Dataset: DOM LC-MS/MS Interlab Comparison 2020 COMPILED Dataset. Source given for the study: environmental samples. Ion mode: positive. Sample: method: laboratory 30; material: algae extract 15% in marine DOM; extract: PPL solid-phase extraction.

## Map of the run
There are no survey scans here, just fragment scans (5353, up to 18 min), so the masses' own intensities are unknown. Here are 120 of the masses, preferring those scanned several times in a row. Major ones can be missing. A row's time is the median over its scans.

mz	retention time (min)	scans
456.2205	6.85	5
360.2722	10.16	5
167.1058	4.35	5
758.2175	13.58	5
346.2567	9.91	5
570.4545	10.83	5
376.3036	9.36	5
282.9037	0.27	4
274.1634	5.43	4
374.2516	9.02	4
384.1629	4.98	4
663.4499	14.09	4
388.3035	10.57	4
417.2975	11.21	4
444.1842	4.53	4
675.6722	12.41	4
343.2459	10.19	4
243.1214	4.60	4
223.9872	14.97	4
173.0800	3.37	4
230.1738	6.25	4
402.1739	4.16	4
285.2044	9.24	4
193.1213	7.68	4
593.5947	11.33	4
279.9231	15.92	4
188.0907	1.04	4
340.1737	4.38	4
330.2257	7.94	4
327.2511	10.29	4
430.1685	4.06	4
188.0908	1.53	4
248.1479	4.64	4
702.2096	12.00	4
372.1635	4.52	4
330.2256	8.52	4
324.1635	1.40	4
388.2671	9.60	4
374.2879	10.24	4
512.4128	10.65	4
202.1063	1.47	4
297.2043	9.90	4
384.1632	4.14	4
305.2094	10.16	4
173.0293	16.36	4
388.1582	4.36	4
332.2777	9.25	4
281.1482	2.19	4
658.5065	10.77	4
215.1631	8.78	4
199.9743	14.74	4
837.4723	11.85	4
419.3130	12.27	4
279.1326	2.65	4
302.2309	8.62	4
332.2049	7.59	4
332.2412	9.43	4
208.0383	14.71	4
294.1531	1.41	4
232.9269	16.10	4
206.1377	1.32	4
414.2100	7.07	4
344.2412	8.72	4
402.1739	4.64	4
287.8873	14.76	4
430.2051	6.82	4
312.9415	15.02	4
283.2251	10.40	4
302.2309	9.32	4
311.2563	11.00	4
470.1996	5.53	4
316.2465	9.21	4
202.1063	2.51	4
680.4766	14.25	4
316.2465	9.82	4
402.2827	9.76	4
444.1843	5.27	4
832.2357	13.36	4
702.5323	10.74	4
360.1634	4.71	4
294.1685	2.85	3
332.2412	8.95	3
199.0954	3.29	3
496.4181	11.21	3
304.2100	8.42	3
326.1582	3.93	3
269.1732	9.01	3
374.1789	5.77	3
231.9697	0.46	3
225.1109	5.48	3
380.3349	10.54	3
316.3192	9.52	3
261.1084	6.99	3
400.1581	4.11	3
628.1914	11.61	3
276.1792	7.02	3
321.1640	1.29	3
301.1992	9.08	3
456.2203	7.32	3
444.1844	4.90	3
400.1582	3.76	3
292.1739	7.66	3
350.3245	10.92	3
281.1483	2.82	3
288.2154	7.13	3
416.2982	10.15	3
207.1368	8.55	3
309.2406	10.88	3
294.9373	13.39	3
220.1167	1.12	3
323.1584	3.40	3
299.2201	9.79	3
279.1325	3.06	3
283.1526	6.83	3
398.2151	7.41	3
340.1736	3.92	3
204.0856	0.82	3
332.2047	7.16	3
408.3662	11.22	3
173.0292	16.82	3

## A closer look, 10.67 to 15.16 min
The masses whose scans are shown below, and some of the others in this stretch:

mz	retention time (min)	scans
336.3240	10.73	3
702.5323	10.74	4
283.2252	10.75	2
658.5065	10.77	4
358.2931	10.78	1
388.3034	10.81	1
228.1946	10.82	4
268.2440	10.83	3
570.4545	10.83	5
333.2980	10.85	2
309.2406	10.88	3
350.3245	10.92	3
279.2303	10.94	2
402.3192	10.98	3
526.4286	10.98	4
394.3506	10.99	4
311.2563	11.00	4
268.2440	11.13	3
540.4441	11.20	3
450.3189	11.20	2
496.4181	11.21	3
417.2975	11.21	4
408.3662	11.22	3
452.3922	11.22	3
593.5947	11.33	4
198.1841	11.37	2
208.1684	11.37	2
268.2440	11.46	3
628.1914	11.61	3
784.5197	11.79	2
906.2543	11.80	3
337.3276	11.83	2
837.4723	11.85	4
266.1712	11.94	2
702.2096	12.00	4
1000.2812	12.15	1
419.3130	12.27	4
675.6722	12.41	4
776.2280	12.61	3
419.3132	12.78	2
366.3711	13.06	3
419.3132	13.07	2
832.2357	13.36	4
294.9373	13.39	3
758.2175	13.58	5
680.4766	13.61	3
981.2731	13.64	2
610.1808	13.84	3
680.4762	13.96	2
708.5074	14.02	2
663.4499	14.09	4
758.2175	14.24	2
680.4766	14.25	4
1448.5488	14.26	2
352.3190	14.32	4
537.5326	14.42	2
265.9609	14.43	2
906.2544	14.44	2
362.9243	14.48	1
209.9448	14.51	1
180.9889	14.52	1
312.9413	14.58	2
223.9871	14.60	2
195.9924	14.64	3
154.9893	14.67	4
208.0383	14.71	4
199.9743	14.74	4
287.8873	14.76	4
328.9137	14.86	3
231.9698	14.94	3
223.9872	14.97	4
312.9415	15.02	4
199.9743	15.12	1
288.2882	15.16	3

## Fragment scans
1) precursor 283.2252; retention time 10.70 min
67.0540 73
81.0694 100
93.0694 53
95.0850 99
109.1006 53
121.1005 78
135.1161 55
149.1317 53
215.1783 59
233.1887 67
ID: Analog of S-Methoprene (COC(C)(C)CCCC(C)C=CC=C(C)CC(=O)OC(C)C); mass difference -28.0313, -C2H4. That gives C17H30O3 ([M+H]+). The link is tentative.
Assigned peaks:
- 67.0540 C5H7+
- 81.0694 C6H9+
- 93.0694 C7H9+
- 95.0850 C7H11+
- 109.1006 C8H13+
- 121.1005 C9H13+
- 135.1161 C10H15+
- 149.1317 C11H17+

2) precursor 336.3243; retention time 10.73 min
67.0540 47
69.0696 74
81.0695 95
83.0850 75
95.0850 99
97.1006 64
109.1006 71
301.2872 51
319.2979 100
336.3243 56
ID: Ion formula C22H42NO+; adduct and structure open. (p = 0.99).
Assigned peaks:
- 67.0540 C5H7+
- 69.0696 C5H9+
- 81.0695 C6H9+
- 83.0850 C6H11+
- 95.0850 C7H11+
- 97.1006 C7H13+
- 109.1006 C8H13+
- 301.2872 C22H37+ (H2O + NH3 lost)
- 319.2979 C22H39O+ (NH3 lost)
- 336.3243 C22H42NO+ (precursor)

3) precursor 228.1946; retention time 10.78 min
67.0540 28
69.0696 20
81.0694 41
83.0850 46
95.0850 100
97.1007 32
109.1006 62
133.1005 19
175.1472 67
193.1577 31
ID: Ion formula C13H26NO2+; adduct and structure open. (p = 1.00).
Assigned peaks:
- 67.0540 C5H7+
- 69.0696 C5H9+
- 81.0694 C6H9+
- 83.0850 C6H11+
- 95.0850 C7H11+
- 97.1007 C7H13+
- 109.1006 C8H13+
- 133.1005 C10H13+
- 175.1472 C13H19+ (2 H2O + NH3 lost)
- 193.1577 C13H21O+ (H2O + NH3 lost)

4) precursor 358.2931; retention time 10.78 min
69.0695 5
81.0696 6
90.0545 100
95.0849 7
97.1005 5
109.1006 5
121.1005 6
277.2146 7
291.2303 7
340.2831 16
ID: Ion formula C20H40NO4+; adduct and structure open. (p = 1.00). Class: Carboxylic acids and derivatives.
Assigned peaks:
- 69.0695 C5H9+
- 81.0696 C6H9+
- 90.0545 C3H8NO2+
- 95.0849 C7H11+
- 97.1005 C7H13+
- 109.1006 C8H13+
- 121.1005 C9H13+
- 277.2146 C18H29O2+
- 291.2303 C19H31O2+
- 340.2831 C20H38NO3+ (H2O lost)

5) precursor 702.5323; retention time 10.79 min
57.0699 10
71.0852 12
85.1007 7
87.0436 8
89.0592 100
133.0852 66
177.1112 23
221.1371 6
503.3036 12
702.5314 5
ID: Likely formula C35H72O12 ([M+NH4]+, ion C35H76NO12+). (p = 0.94).
Assigned peaks:
- 57.0699 C4H9+
- 71.0852 C5H11+
- 85.1007 C6H13+
- 87.0436 C4H7O2+
- 89.0592 C4H9O2+
- 133.0852 C6H13O3+
- 177.1112 C8H17O4+
- 221.1371 C10H21O5+
- 503.3036 C22H47O12+
- 702.5314 C35H76NO12+ (precursor)

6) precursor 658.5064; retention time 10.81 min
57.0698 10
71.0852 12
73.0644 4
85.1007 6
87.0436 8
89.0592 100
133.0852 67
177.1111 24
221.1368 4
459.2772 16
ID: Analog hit: Polidocanol | CCCCCCCCCCCCOCCOCCOCCOCCOCCOCCOCCOCCOCCO | [M+NH4]+ | delta +58.0419 | +C3H6O. That gives C33H68O11 ([M+NH4]+). The scaffold is a hypothesis.
Assigned peaks:
- 57.0698 C4H9+
- 71.0852 C5H11+
- 73.0644 C4H9O+
- 85.1007 C6H13+
- 87.0436 C4H7O2+
- 89.0592 C4H9O2+
- 133.0852 C6H13O3+
- 177.1111 C8H17O4+
- 221.1368 C10H21O5+

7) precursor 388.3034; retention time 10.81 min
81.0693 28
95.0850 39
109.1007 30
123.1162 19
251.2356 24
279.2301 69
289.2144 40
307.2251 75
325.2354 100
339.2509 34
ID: Likely formula C21H38O5 ([M+NH4]+, ion C21H42NO5+). (p = 0.96).
Assigned peaks:
- 81.0693 C6H9+
- 95.0850 C7H11+
- 109.1007 C8H13+
- 123.1162 C9H15+
- 251.2356 C17H31O+
- 279.2301 C18H31O2+
- 289.2144 C19H29O2+
- 307.2251 C19H31O3+
- 325.2354 C19H33O4+
- 339.2509 C20H35O4+

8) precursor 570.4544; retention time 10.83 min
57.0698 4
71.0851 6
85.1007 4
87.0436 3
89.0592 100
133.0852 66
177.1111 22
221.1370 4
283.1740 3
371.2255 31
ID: Likely formula C29H60O9 ([M+NH4]+, ion C29H64NO9+). (p = 0.96).
Ranked candidates for C29H60O9 [M+NH4]+:
- CCCCCCCCCCCC(C)OCCOCCOCCOCCOCCOCCOCCOCCO (0.26)
- CCCCCCCCCCCCCOCCOCCOCCOCCOCCOCCOCCOCCO (0.14)
- CCCCCCCCCCC(CC)OCCOCCOCCOCCOCCOCCOCCOCCO (in silico) (0.04)
- CCCCCCC(CCCCCC)OCCOCCOCCOCCOCCOCCOCCOCCO (in silico) (0.03)
- something else (0.53)
Assigned peaks:
- 57.0698 C4H9+
- 71.0851 C5H11+
- 89.0592 C4H9O2+
- 133.0852 C6H13O3+
- 177.1111 C8H17O4+
- 221.1370 C10H21O5+
- 371.2255 C16H35O9+

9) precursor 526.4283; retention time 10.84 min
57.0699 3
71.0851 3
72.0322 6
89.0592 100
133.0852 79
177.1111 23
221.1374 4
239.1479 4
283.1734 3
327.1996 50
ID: Likely formula C27H56O8 ([M+NH4]+, ion C27H60NO8+). (p = 0.99).
Ranked candidates for C27H56O8 [M+NH4]+:
- CCCCCCCCCCCCCOCCOCCOCCOCCOCCOCCOCCO (0.19)
- CCCCCCCCCCCC(C)OCCOCCOCCOCCOCCOCCOCCO (in silico) (0.10)
- something else (0.71)
Assigned peaks:
- 327.1996 C14H31O8+

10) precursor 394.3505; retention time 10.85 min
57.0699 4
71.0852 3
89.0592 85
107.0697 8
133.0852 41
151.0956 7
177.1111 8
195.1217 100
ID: Likely formula C21H44O5 ([M+NH4]+, ion C21H48NO5+). (p = 0.98).
Ranked candidates for C21H44O5 [M+NH4]+:
- 2-[2-[2-(2-tridecoxyethoxy)ethoxy]ethoxy]ethanol, CCCCCCCCCCCCCOCCOCCOCCOCCO (0.13)
- 2-[2-[2-(2-tridecan-7-yloxyethoxy)ethoxy]ethoxy]ethanol, CCCCCCC(CCCCCC)OCCOCCOCCOCCO (0.06)
- CCCCCCCCCCCC(C)OCCOCCOCCOCCO (in silico) (0.04)
- something else (0.77)
Assigned peaks:
- 107.0697 C4H11O3+
- 151.0956 C6H15O4+
- 195.1217 C8H19O5+

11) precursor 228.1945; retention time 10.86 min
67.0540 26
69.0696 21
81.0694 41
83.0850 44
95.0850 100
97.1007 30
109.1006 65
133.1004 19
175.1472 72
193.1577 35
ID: Ion formula C13H26NO2+; adduct and structure open. (p = 1.00).
Assigned peaks:
- 67.0540 C5H7+
- 69.0696 C5H9+
- 81.0694 C6H9+
- 83.0850 C6H11+
- 95.0850 C7H11+
- 97.1007 C7H13+
- 109.1006 C8H13+
- 133.1004 C10H13+
- 175.1472 C13H19+ (2 H2O + NH3 lost)
- 193.1577 C13H21O+ (H2O + NH3 lost)

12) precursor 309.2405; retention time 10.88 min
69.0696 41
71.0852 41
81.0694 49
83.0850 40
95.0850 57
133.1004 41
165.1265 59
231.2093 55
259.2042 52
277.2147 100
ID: Ion formula C19H33O3+; adduct and structure open. (p = 1.00).
Assigned peaks:
- 69.0696 C5H9+
- 71.0852 C5H11+
- 81.0694 C6H9+
- 83.0850 C6H11+
- 95.0850 C7H11+
- 133.1004 C10H13+
- 165.1265 C11H17O+
- 231.2093 C17H27+ (C2H6O3 lost)
- 259.2042 C18H27O+
- 277.2147 C18H29O2+ (CH4O lost)

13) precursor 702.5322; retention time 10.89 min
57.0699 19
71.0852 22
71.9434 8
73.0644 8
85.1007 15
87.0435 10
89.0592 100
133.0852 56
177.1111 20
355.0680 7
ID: Likely formula C35H72O12 ([M+NH4]+, ion C35H76NO12+). (p = 0.94).
Assigned peaks:
- 57.0699 C4H9+
- 71.0852 C5H11+
- 73.0644 C4H9O+
- 85.1007 C6H13+
- 87.0435 C4H7O2+
- 89.0592 C4H9O2+
- 133.0852 C6H13O3+
- 177.1111 C8H17O4+

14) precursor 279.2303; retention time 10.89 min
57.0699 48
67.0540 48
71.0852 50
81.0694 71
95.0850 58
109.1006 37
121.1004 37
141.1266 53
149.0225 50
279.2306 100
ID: Ion formula C18H31O2+; adduct and structure open. (p = 1.00).
Assigned peaks:
- 57.0699 C4H9+
- 67.0540 C5H7+
- 71.0852 C5H11+
- 81.0694 C6H9+
- 95.0850 C7H11+
- 109.1006 C8H13+
- 121.1004 C9H13+
- 141.1266 C9H17O+
- 279.2306 C18H31O2+ (precursor)

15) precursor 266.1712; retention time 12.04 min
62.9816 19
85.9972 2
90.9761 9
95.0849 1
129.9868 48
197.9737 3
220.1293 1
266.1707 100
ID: Ion formula C13H25NNaO3+; adduct and structure open. This ion alone may not settle the call.

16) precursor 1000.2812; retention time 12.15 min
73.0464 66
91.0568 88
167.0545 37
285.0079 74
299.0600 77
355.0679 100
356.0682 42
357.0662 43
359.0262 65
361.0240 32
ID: Reads as siloxane background ion. (p = 0.95)

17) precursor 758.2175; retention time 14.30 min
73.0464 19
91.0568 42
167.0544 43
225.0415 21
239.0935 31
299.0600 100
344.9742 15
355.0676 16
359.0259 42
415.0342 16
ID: Reads as siloxane background ion. (p = 0.95)

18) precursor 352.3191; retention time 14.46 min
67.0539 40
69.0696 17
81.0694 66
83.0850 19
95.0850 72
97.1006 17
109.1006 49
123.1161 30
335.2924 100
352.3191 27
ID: A weak lead: FA 22:3, C22H38O2, [M+NH4]+. (p = 0.51).
Assigned peaks:
- 67.0539 C5H7+
- 69.0696 C5H9+
- 81.0694 C6H9+
- 83.0850 C6H11+
- 95.0850 C7H11+
- 97.1006 C7H13+
- 109.1006 C8H13+
- 123.1161 C9H15+
- 335.2924 C22H39O2+ (NH3 lost)
- 352.3191 C22H42NO2+ (precursor)

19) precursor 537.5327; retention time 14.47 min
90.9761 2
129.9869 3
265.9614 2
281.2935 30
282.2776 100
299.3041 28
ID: [M+H]+ of C34H68N2O2; probably N-[2-(hexadecanoylamino)ethyl]hexadecanamide, CCCCCCCCCCCCCCCC(=O)NCCNC(=O)CCCCCCCCCCCCCCC or a near isomer. (p = 0.73).
Assigned peaks:
- 281.2935 C18H37N2+
- 282.2776 C18H36NO+
- 299.3041 C18H39N2O+

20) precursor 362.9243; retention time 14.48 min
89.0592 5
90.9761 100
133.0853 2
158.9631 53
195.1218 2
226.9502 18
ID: Reads as salt cluster ion. (p = 0.94)

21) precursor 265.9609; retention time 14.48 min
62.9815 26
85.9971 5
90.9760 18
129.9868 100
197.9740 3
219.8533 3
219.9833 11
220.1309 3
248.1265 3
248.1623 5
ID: Reads as inorganic or metal-containing ion. (p = 0.80)

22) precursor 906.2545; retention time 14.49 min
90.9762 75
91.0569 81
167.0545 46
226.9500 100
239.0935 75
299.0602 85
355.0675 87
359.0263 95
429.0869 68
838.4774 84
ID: Reads as siloxane background ion. (p = 0.95)

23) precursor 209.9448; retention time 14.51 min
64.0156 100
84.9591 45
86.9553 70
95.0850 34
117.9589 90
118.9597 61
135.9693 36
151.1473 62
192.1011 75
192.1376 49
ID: Unassigned.

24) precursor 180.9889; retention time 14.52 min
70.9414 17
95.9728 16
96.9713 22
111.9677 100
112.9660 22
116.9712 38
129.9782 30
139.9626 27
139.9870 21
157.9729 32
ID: Reads as inorganic or metal-containing ion. (p = 0.80)

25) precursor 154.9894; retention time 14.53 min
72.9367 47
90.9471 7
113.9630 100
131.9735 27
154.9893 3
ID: Reads as inorganic or metal-containing ion. (p = 0.80)

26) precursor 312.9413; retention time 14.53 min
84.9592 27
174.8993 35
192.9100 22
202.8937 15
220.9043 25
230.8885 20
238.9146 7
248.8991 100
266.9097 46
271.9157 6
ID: Reads as inorganic or metal-containing ion. (p = 0.80)

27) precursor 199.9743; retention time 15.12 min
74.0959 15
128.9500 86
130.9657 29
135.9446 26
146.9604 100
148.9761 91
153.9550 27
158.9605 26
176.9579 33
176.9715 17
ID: Reads as inorganic or metal-containing ion. (p = 0.80)

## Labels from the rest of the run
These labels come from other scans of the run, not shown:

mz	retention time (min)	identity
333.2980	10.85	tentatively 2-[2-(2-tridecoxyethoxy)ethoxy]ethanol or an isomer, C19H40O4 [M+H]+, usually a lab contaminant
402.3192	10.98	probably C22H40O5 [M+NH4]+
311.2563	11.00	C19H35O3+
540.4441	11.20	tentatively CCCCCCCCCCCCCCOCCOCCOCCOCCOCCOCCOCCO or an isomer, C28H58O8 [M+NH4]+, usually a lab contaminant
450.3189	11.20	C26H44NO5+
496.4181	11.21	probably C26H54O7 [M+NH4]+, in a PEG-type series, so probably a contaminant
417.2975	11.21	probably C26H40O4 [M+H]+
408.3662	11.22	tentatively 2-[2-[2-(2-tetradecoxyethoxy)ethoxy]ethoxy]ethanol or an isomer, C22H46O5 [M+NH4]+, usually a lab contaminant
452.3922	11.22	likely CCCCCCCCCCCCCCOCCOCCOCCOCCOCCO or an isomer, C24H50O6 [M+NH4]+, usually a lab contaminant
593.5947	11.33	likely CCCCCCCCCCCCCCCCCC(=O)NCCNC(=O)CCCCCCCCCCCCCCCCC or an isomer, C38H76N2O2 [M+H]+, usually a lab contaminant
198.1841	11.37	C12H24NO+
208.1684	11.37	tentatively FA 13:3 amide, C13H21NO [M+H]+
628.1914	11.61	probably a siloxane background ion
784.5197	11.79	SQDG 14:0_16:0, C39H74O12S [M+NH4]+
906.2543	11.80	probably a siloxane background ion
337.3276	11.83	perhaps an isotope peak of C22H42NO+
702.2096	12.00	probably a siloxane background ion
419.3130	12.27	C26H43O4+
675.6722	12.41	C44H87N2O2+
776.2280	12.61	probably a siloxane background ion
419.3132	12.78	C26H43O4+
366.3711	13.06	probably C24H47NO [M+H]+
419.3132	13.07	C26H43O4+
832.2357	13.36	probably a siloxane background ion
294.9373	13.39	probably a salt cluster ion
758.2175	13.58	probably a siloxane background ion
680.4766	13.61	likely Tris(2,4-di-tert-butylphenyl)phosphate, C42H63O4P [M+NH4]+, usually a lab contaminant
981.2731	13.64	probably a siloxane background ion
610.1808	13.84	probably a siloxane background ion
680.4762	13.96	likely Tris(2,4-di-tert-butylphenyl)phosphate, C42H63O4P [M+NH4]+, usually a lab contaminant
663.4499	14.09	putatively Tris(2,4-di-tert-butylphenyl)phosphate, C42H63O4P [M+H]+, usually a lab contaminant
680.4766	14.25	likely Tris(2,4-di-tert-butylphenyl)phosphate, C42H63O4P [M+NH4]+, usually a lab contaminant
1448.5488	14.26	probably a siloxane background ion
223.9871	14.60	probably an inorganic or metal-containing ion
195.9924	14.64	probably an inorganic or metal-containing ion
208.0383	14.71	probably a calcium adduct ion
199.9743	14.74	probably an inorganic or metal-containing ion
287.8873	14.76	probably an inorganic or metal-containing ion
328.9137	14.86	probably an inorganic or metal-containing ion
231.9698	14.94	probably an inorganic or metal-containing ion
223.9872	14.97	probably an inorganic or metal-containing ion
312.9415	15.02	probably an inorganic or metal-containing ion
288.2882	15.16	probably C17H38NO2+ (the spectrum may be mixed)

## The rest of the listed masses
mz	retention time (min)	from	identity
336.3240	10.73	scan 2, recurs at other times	C22H42NO+ (perhaps background, or a peak's tail)
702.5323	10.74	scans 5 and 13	probably C35H72O12 [M+NH4]+
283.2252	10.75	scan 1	probably C17H30O3 [M+H]+
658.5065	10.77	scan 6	probably C33H68O11 [M+NH4]+
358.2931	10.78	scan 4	C20H40NO4+
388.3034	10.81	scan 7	probably C21H38O5 [M+NH4]+
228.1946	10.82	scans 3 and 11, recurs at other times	C13H26NO2+ (perhaps background, or a peak's tail)
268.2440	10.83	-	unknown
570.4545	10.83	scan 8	probably C29H60O9 [M+NH4]+
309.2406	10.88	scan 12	C19H33O3+
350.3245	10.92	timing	probably [M+NH4]+ of the molecule that gives 333.2980 (tentatively 2-[2-(2-tridecoxyethoxy)ethoxy]ethanol or an isomer), usually a lab contaminant
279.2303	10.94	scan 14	C18H31O2+
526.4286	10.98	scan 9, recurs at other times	probably C27H56O8 [M+NH4]+ (perhaps background, or a peak's tail)
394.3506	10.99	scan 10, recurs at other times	probably C21H44O5 [M+NH4]+ (perhaps background, or a peak's tail)
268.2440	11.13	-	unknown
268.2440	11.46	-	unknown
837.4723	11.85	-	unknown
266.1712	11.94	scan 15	probably C13H25NNaO3+
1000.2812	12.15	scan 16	probably a siloxane background ion
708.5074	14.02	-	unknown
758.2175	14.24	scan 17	probably a siloxane background ion
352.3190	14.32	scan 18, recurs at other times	tentatively FA 22:3, C22H38O2 [M+NH4]+ (perhaps background, or a peak's tail)
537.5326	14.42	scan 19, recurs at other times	likely N-[2-(hexadecanoylamino)ethyl]hexadecanamide or an isomer, C34H68N2O2 [M+H]+, usually a lab contaminant (perhaps background, or a peak's tail)
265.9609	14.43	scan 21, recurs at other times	probably an inorganic or metal-containing ion (perhaps background, or a peak's tail)
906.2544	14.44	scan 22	probably a siloxane background ion
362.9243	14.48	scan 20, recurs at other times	probably a salt cluster ion (perhaps background, or a peak's tail)
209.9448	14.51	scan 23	unknown
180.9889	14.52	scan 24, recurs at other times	probably an inorganic or metal-containing ion (perhaps background, or a peak's tail)
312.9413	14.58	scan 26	probably an inorganic or metal-containing ion
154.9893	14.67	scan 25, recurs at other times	probably an inorganic or metal-containing ion (perhaps background, or a peak's tail)
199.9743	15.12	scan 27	probably an inorganic or metal-containing ion

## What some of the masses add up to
- At 10.85 min, 2 masses probably come from one molecule, tentatively 2-[2-(2-tridecoxyethoxy)ethoxy]ethanol or an isomer (C19H40O4), usually a lab contaminant: 333.2980 [M+H]+ and 350.3245 [M+NH4]+.